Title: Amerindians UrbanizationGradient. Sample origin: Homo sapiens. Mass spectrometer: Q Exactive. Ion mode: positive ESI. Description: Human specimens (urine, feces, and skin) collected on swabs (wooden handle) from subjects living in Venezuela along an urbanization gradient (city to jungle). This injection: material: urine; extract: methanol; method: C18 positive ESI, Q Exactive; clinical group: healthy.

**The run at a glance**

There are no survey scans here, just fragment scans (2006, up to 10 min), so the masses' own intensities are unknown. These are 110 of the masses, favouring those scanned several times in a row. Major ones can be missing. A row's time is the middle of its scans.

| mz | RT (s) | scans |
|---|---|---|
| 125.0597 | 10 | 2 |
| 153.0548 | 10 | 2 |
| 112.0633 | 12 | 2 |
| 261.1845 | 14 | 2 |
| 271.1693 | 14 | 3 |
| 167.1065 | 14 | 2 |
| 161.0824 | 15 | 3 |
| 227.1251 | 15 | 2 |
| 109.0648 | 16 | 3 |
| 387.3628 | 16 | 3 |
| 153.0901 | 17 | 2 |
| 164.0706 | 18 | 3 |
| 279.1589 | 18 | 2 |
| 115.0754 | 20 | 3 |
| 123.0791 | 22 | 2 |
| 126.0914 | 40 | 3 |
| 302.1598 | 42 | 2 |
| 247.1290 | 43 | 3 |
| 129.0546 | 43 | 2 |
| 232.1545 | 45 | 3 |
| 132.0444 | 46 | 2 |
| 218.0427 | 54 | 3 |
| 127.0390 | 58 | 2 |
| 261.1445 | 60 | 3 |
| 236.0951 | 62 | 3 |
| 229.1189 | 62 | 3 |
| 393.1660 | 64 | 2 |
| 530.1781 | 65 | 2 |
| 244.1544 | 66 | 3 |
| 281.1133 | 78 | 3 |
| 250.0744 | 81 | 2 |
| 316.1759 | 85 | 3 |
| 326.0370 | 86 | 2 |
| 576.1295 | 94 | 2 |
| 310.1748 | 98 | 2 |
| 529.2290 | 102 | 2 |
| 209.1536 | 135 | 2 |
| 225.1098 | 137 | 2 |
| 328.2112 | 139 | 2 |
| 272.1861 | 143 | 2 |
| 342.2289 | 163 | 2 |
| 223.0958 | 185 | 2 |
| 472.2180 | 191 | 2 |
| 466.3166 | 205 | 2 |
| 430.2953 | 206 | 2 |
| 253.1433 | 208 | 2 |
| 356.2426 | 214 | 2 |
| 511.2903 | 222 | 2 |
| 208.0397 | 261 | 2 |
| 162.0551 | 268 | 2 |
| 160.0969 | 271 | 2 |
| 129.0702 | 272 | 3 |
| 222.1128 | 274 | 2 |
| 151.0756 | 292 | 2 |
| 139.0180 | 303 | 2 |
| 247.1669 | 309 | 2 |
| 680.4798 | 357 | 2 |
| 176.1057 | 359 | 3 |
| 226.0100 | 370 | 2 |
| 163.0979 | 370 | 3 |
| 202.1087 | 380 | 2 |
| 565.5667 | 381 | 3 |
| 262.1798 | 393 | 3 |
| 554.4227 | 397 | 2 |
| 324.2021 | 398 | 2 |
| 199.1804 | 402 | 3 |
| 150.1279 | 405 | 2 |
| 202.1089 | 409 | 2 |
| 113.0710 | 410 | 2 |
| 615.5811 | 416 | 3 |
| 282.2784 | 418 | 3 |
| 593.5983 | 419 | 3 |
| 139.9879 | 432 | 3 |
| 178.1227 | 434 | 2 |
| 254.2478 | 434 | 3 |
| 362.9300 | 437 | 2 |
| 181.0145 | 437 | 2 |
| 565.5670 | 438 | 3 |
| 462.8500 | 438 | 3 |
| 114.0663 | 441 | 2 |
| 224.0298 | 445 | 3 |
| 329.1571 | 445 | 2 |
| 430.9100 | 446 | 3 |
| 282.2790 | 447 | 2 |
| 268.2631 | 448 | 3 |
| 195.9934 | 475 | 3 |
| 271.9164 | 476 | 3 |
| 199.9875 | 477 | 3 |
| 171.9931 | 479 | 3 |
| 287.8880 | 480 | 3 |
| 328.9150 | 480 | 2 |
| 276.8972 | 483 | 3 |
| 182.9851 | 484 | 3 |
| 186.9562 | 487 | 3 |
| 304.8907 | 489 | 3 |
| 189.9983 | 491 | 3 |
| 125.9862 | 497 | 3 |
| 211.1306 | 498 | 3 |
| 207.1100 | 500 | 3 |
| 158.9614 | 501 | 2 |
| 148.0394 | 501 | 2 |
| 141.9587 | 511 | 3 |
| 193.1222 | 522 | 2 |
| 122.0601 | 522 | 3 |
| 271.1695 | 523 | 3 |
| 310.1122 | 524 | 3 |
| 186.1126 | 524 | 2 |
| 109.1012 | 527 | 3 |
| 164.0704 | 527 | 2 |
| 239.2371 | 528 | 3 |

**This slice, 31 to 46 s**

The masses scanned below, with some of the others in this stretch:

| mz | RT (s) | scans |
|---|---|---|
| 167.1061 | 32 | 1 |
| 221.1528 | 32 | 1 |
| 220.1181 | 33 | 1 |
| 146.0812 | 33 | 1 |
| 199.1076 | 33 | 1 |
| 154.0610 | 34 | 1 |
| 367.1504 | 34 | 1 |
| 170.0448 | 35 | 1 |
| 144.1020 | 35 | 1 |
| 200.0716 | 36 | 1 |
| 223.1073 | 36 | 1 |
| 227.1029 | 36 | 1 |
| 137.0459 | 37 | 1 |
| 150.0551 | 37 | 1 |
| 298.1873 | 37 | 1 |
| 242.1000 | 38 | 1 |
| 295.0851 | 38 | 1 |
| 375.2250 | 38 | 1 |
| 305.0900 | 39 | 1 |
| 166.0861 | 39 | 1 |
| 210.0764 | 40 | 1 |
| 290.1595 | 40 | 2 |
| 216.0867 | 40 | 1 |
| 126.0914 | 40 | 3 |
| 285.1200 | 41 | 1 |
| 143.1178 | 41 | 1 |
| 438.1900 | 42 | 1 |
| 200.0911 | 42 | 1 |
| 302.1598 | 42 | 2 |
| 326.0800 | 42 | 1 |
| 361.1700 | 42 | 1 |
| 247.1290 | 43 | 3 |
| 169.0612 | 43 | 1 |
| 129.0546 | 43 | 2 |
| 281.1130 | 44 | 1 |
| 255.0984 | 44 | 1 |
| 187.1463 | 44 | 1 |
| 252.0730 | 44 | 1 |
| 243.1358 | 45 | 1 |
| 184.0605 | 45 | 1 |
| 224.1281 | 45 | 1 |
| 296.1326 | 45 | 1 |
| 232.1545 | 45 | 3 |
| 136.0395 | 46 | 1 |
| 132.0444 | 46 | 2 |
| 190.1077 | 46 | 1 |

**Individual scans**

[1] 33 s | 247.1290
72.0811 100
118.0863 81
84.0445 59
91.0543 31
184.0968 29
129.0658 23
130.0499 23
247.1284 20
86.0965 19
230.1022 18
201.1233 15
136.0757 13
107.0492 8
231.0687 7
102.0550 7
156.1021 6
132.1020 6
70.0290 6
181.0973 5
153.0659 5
[M+H]+ of C10H18N2O5; a weak lead is gamma-glutamylvaline, CC(C)C(NC(=O)CCC(N)C(=O)O)C(=O)O or something close to it. Confidence 0.50. Class: Carboxylic acids and derivatives.
Peak assignments: m/z 70.0290 C3H4NO+; m/z 72.0811 C4H10N+; m/z 84.0445 C4H6NO+; m/z 86.0965 C5H12N+; m/z 91.0543 C7H7+; m/z 102.0550 C4H8NO2+; m/z 107.0492 C7H7O+; m/z 118.0863 C5H12NO2+; m/z 129.0658 C5H9N2O2+; m/z 130.0499 C5H8NO3+; m/z 132.1020 C6H14NO2+; m/z 136.0757 C8H10NO+; m/z 153.0659 C7H9N2O2+; m/z 156.1021 C8H14NO2+; m/z 181.0973 C9H13N2O2+; m/z 184.0968 C9H14NO3+; m/z 201.1233 C9H17N2O3+; m/z 230.1022 C10H16NO5+; m/z 247.1284 C10H19N2O5+ (precursor)
Structure candidates for C10H18N2O5 [M+H]+, most likely first: gamma-glutamylvaline, CC(C)C(NC(=O)CCC(N)C(=O)O)C(=O)O, p=26%; 2-amino-5-[[(1S)-1-carboxybutyl]amino]-5-oxopentanoic acid, CCCC(NC(=O)CCC(N)C(=O)O)C(=O)O, p=6%; something else, p=68%

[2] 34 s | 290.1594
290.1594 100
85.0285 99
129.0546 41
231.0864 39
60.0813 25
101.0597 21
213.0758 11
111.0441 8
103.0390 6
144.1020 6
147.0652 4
C13H23NO6, seen as [M+H]+: CAR 6:1;O2.
Peak assignments: m/z 60.0813 C3H10N+; m/z 85.0285 C4H5O2+; m/z 101.0597 C5H9O2+; m/z 103.0390 C4H7O3+; m/z 111.0441 C6H7O2+; m/z 129.0546 C6H9O3+; m/z 144.1020 C7H14NO2+; m/z 213.0758 C10H13O5+; m/z 231.0864 C10H15O6+; m/z 290.1594 C13H24NO6+ (precursor)

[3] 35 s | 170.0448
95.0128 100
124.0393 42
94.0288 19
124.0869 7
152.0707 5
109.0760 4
[M+H]+ of C7H7NO4, probably N-(2-furoyl)glycine, O=C(O)CNC(=O)c1ccco1. Confidence 0.80. Class: Carboxylic acids and derivatives.
Peak assignments: m/z 94.0288 C5H4NO+; m/z 95.0128 C5H3O2+; m/z 124.0393 C6H6NO2+
Structure candidates for C7H7NO4 [M+H]+, most likely first: N-(2-furoyl)glycine, O=C(O)CNC(=O)c1ccco1, p=80%; something else, p=20%

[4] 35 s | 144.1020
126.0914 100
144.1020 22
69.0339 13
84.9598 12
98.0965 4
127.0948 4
Composition C7H14NO2+; not identified further. Possibly formed in the source. Confidence 1.00.
Peak assignments: m/z 69.0339 C4H5O+; m/z 98.0965 C6H12N+; m/z 126.0914 C7H12NO+; m/z 144.1020 C7H14NO2+ (precursor)

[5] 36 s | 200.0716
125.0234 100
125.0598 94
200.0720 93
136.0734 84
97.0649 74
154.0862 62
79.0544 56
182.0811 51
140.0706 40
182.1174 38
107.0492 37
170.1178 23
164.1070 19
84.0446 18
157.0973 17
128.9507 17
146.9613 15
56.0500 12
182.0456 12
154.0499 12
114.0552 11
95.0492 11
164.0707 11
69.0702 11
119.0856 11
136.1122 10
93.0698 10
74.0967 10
Composition C7H15NNaO2S+; not identified further. Another ion of the same compound would help confirm this.

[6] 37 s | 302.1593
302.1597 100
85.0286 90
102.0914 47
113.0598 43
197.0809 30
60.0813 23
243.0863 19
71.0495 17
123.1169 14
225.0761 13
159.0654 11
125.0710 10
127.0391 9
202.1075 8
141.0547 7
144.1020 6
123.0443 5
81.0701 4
acylcarnitine; CAR 7:2;O2; C14H23NO6; [M+H]+. Only the carbons, unsaturation and extra oxygens of the chain are known.
Peak assignments: m/z 60.0813 C3H10N+; m/z 71.0495 C4H7O+; m/z 81.0701 C6H9+; m/z 85.0286 C4H5O2+; m/z 102.0914 C5H12NO+; m/z 113.0598 C6H9O2+; m/z 123.0443 C7H7O2+; m/z 123.1169 C9H15+; m/z 127.0391 C6H7O3+; m/z 141.0547 C7H9O3+; m/z 144.1020 C7H14NO2+; m/z 159.0654 C7H11O4+; m/z 197.0809 C10H13O4+; m/z 202.1075 C9H16NO4+; m/z 225.0761 C11H13O5+; m/z 243.0863 C11H15O6+; m/z 302.1597 C14H24NO6+ (precursor)

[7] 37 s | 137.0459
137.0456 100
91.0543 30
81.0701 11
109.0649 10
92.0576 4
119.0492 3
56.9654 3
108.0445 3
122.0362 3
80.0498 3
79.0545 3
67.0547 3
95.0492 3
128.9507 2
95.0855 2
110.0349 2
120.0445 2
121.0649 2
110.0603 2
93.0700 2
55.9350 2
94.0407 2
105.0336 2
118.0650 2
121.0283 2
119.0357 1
Likely formula C5H4N4O ([M+H]+, ion C5H5N4O+).

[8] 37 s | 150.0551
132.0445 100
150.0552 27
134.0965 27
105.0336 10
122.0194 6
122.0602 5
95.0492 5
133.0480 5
Likely formula C8H7NO2 ([M+H]+, ion C8H8NO2+). Confidence 0.83.
Peak assignments: m/z 95.0492 C6H7O+; m/z 105.0336 C7H5O+; m/z 122.0602 C7H8NO+; m/z 132.0445 C8H6NO+; m/z 150.0552 C8H8NO2+ (precursor)

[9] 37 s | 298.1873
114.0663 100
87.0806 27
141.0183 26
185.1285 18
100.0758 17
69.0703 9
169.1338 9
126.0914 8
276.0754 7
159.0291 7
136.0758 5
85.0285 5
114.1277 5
Fragments with one fitting formula: 169.1338 C9H17N2O+, 87.0806 C5H11O+, 69.0703 C5H9+. Formula candidates: C13H24N5O3+ 0.11.

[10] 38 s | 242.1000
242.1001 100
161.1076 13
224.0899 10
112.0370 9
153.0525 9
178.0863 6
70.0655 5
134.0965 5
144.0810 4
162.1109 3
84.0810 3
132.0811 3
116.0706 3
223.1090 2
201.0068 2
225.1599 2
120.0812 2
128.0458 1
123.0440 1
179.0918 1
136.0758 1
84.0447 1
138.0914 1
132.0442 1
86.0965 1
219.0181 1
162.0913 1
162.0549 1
Composition C9H17NNaO5+; not identified further. Confidence 0.99.
Peak assignments: m/z 70.0655 C4H8N+; m/z 84.0447 C4H6NO+; m/z 84.0810 C5H10N+; m/z 86.0965 C5H12N+; m/z 112.0370 C3H7NNaO2+; m/z 116.0706 C5H10NO2+; m/z 120.0812 C8H10N+; m/z 123.0440 C7H7O2+; m/z 132.0442 C8H6NO+; m/z 132.0811 C9H10N+; m/z 136.0758 C8H10NO+; m/z 138.0914 C8H12NO+; m/z 153.0525 C6H10NaO3+; m/z 224.0899 C9H15NNaO4+; m/z 242.1001 C9H17NNaO5+ (precursor)

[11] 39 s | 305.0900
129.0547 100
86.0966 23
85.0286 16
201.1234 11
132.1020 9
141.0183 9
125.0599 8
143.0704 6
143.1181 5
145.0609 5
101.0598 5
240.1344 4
Ion formula probably C13H18KN2O4+. Another ion of the same compound would help confirm this. Confidence 0.60.
Peak assignments: m/z 85.0286 C4H5O2+; m/z 86.0966 C5H12N+; m/z 101.0598 C5H9O2+; m/z 125.0599 C7H9O2+; m/z 129.0547 C6H9O3+; m/z 132.1020 C6H14NO2+; m/z 141.0183 C6H5O4+; m/z 143.0704 C7H11O3+; m/z 143.1181 C7H15N2O+; m/z 145.0609 C5H9N2O3+; m/z 201.1234 C9H17N2O3+

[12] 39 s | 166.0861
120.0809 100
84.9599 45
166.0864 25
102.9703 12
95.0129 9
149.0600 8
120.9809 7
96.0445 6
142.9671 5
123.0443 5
Likely formula C9H11NO2 ([M+H]+, ion C9H12NO2+). Confidence 0.95.
Peak assignments: m/z 95.0129 C5H3O2+; m/z 96.0445 C5H6NO+; m/z 120.0809 C8H10N+; m/z 123.0443 C7H7O2+; m/z 149.0600 C9H9O2+; m/z 166.0864 C9H12NO2+ (precursor)
Structure candidates for C9H11NO2 [M+H]+, most likely first: Phenylalanine, NC(Cc1ccccc1)C(=O)O, p=41%; something else, p=59%

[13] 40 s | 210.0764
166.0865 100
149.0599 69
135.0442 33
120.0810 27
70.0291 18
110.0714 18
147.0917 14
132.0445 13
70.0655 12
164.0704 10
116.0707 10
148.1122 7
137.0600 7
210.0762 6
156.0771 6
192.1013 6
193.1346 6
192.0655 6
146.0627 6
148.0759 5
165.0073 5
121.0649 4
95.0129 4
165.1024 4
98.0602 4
Likely formula C10H11NO4 ([M+H]+, ion C10H12NO4+). Confidence 0.92.
Peak assignments: m/z 70.0291 C3H4NO+; m/z 70.0655 C4H8N+; m/z 95.0129 C5H3O2+; m/z 98.0602 C5H8NO+; m/z 120.0810 C8H10N+; m/z 121.0649 C8H9O+; m/z 132.0445 C8H6NO+; m/z 135.0442 C8H7O2+; m/z 137.0600 C8H9O2+; m/z 148.0759 C9H10NO+; m/z 149.0599 C9H9O2+; m/z 164.0704 C9H10NO2+; m/z 166.0865 C9H12NO2+; m/z 192.0655 C10H10NO3+; m/z 210.0762 C10H12NO4+ (precursor)

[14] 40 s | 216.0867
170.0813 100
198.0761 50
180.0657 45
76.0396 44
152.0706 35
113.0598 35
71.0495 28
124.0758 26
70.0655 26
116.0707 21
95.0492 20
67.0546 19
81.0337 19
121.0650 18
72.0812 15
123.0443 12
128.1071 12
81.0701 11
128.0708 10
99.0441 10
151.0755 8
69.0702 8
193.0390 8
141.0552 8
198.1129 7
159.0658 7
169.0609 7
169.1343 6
Likely formula C9H13NO5 ([M+H]+, ion C9H14NO5+). Confidence 0.91. Class: Carboxylic acids and derivatives.
Peak assignments: m/z 67.0546 C5H7+; m/z 69.0702 C5H9+; m/z 70.0655 C4H8N+; m/z 71.0495 C4H7O+; m/z 72.0812 C4H10N+; m/z 76.0396 C2H6NO2+; m/z 81.0337 C5H5O+; m/z 81.0701 C6H9+; m/z 95.0492 C6H7O+; m/z 99.0441 C5H7O2+; m/z 113.0598 C6H9O2+; m/z 116.0707 C5H10NO2+; m/z 121.0650 C8H9O+; m/z 123.0443 C7H7O2+; m/z 124.0758 C7H10NO+; m/z 128.0708 C6H10NO2+; m/z 128.1071 C7H14NO+; m/z 141.0552 C7H9O3+; m/z 152.0706 C8H10NO2+; m/z 159.0658 C7H11O4+; m/z 170.0813 C8H12NO3+; m/z 180.0657 C9H10NO3+; m/z 198.0761 C9H12NO4+

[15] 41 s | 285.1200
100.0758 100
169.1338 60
Fragments with one fitting formula: 100.0758 C5H10NO+. Formula candidates: C11H17N4O5+ 0.15.

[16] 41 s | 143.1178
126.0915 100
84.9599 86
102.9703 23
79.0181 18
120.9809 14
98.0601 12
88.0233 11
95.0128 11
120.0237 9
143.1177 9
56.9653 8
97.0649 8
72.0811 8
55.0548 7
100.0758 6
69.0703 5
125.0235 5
Composition C7H15N2O+; not identified further. Some main peaks are unassigned, so the spectrum may be mixed.

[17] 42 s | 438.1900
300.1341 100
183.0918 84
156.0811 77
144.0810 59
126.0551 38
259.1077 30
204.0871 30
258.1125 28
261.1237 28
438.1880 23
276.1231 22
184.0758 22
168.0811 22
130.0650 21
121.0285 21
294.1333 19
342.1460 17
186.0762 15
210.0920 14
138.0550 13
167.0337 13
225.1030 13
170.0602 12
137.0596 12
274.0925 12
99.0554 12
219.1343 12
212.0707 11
Likely formula C20H27N3O8 ([M+H]+, ion C20H28N3O8+). This scan alone may not settle the call. Confidence 0.80.
Peak assignments: m/z 99.0554 C4H7N2O+; m/z 121.0285 C7H5O2+; m/z 126.0551 C6H8NO2+; m/z 130.0650 C9H8N+; m/z 137.0596 C8H9O2+; m/z 138.0550 C7H8NO2+; m/z 144.0810 C10H10N+; m/z 156.0811 C11H10N+; m/z 167.0337 C8H7O4+; m/z 168.0811 C12H10N+; m/z 170.0602 C11H8NO+; m/z 183.0918 C12H11N2+; m/z 184.0758 C12H10NO+; m/z 186.0762 C8H12NO4+; m/z 204.0871 C8H14NO5+; m/z 210.0920 C14H12NO+; m/z 212.0707 C13H10NO2+; m/z 219.1343 C9H19N2O4+; m/z 225.1030 C14H13N2O+; m/z 258.1125 C15H16NO3+; m/z 259.1077 C14H15N2O3+; m/z 261.1237 C14H17N2O3+; m/z 274.0925 C11H16NO7+; m/z 276.1231 C15H18NO4+; m/z 294.1333 C15H20NO5+; m/z 300.1341 C16H18N3O3+; m/z 342.1460 C18H20N3O4+; m/z 438.1880 C20H28N3O8+ (precursor)

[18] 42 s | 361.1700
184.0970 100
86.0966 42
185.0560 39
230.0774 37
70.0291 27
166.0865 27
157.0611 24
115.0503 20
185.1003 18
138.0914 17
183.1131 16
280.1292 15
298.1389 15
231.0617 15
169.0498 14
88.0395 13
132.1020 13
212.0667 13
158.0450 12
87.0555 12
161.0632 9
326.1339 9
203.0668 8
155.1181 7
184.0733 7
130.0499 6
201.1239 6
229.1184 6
Likely formula C14H24N4O7 ([M+H]+, ion C14H25N4O7+). Confidence 0.98.
Peak assignments: m/z 70.0291 C3H4NO+; m/z 86.0966 C5H12N+; m/z 87.0555 C3H7N2O+; m/z 88.0395 C3H6NO2+; m/z 115.0503 C4H7N2O2+; m/z 130.0499 C5H8NO3+; m/z 132.1020 C6H14NO2+; m/z 138.0914 C8H12NO+; m/z 155.1181 C8H15N2O+; m/z 157.0611 C6H9N2O3+; m/z 158.0450 C6H8NO4+; m/z 166.0865 C9H12NO2+; m/z 169.0498 C8H9O4+; m/z 183.1131 C9H15N2O2+; m/z 184.0970 C9H14NO3+; m/z 185.0560 C7H9N2O4+; m/z 201.1239 C9H17N2O3+; m/z 203.0668 C7H11N2O5+; m/z 212.0667 C8H10N3O4+; m/z 229.1184 C10H17N2O4+; m/z 230.0774 C8H12N3O5+; m/z 231.0617 C8H11N2O6+; m/z 280.1292 C13H18N3O4+; m/z 298.1389 C13H20N3O5+; m/z 326.1339 C14H20N3O6+

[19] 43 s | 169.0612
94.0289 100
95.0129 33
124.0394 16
Likely formula C7H8N2O3 ([M+H]+, ion C7H9N2O3+). Confidence 0.88.
Peak assignments: m/z 94.0289 C5H4NO+; m/z 95.0129 C5H3O2+; m/z 124.0394 C6H6NO2+

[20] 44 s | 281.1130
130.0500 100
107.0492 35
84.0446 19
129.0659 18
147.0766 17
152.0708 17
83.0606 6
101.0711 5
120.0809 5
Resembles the [M+H]+ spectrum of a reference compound (NC(=O)CCC(NC(=O)CCc1ccccc1)C(=O)O, m/z 279.1339); the precursor differs by +O -CH2. So [M+H]+ of C13H16N2O5.
Peak assignments: m/z 83.0606 C4H7N2+; m/z 84.0446 C4H6NO+; m/z 101.0711 C4H9N2O+; m/z 107.0492 C7H7O+; m/z 129.0659 C5H9N2O2+; m/z 130.0500 C5H8NO3+; m/z 147.0766 C5H11N2O3+; m/z 152.0708 C8H10NO2+

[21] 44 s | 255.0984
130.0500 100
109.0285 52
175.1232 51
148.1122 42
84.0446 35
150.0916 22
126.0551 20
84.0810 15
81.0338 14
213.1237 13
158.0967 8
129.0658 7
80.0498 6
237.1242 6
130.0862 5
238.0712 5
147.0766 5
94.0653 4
Composition C11H15N2O5+; not identified further. Confidence 1.00. Class: Carboxylic acids and derivatives.
Peak assignments: m/z 80.0498 C5H6N+; m/z 81.0338 C5H5O+; m/z 84.0446 C4H6NO+; m/z 84.0810 C5H10N+; m/z 94.0653 C6H8N+; m/z 109.0285 C6H5O2+; m/z 126.0551 C6H8NO2+; m/z 129.0658 C5H9N2O2+; m/z 130.0500 C5H8NO3+; m/z 130.0862 C6H12NO2+; m/z 147.0766 C5H11N2O3+; m/z 148.1122 C10H14N+; m/z 150.0916 C9H12NO+; m/z 238.0712 C11H12NO5+

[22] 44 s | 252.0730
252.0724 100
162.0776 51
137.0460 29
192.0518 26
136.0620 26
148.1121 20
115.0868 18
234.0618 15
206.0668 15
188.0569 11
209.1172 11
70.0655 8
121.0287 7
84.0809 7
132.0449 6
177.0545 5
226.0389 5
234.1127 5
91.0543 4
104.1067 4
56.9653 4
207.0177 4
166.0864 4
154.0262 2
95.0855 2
Likely formula C9H9N5O4 ([M+H]+, ion C9H10N5O4+). Confidence 0.98. Class: Carboxylic acids and derivatives.
Peak assignments: m/z 136.0620 C5H6N5+; m/z 137.0460 C5H5N4O+; m/z 162.0776 C7H8N5+; m/z 188.0569 C8H6N5O+; m/z 192.0518 C7H6N5O2+; m/z 206.0668 C8H8N5O2+; m/z 234.0618 C9H8N5O3+; m/z 252.0724 C9H10N5O4+ (precursor)
Structure candidates for C9H9N5O4 [M+H]+, most likely first: 2-(9H-purin-6-ylamino)butanedioic acid, O=C(O)CC(Nc1ncnc2[nH]cnc12)C(=O)O, p=45%; O=C(O)CC(N=c1ncnc2[nH][nH]cc1-2)C(=O)O (in silico), p=3%; something else, p=52%

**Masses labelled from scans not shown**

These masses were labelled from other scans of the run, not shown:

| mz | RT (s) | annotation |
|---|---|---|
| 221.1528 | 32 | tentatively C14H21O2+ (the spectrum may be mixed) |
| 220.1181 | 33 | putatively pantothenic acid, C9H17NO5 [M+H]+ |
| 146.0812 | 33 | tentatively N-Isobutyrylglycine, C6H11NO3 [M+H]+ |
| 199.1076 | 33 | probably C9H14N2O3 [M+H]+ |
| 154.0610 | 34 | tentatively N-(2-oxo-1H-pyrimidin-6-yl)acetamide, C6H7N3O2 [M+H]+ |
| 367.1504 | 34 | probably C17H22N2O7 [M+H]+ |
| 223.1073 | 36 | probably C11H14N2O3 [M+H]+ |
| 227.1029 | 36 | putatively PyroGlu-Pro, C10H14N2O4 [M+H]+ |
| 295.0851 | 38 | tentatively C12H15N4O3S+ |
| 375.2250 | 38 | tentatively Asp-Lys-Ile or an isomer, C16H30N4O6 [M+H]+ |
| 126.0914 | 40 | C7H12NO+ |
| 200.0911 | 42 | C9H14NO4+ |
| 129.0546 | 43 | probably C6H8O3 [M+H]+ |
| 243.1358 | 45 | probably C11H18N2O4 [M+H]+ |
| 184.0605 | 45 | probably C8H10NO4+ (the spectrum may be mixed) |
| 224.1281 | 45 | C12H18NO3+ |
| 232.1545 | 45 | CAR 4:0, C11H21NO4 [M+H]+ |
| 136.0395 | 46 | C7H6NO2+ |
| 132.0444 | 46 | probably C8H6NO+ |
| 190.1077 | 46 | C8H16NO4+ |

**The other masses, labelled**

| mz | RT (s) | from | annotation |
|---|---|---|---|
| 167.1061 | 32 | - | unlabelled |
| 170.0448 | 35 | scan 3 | likely N-(2-furoyl)glycine, C7H7NO4 [M+H]+ |
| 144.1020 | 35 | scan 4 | C7H14NO2+ |
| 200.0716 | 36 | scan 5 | probably C7H15NNaO2S+ |
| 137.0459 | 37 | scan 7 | probably C5H4N4O [M+H]+ |
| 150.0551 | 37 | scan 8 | probably C8H7NO2 [M+H]+ |
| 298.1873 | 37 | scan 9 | unlabelled |
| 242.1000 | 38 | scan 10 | C9H17NNaO5+ |
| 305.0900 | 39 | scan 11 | tentatively C13H18KN2O4+ |
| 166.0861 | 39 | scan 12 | probably C9H11NO2 [M+H]+ |
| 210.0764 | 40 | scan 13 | probably C10H11NO4 [M+H]+ |
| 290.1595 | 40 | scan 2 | putatively CAR 6:1;O2, C13H23NO6 [M+H]+ |
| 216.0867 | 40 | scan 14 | probably C9H13NO5 [M+H]+ |
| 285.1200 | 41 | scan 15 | unlabelled |
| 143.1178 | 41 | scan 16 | probably C7H15N2O+ (the spectrum may be mixed) |
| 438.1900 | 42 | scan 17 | probably C20H27N3O8 [M+H]+ |
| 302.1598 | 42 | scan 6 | CAR 7:2;O2, C14H23NO6 [M+H]+ |
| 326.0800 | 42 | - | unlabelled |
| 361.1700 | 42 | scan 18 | probably C14H24N4O7 [M+H]+ |
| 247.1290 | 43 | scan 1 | tentatively gamma-glutamylvaline or an isomer, C10H18N2O5 [M+H]+ |
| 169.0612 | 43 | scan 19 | probably C7H8N2O3 [M+H]+ |
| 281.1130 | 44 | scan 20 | probably C13H16N2O5 [M+H]+ |
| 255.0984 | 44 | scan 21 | C11H15N2O5+ |
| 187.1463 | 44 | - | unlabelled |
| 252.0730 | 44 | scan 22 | probably C9H9N5O4 [M+H]+ |
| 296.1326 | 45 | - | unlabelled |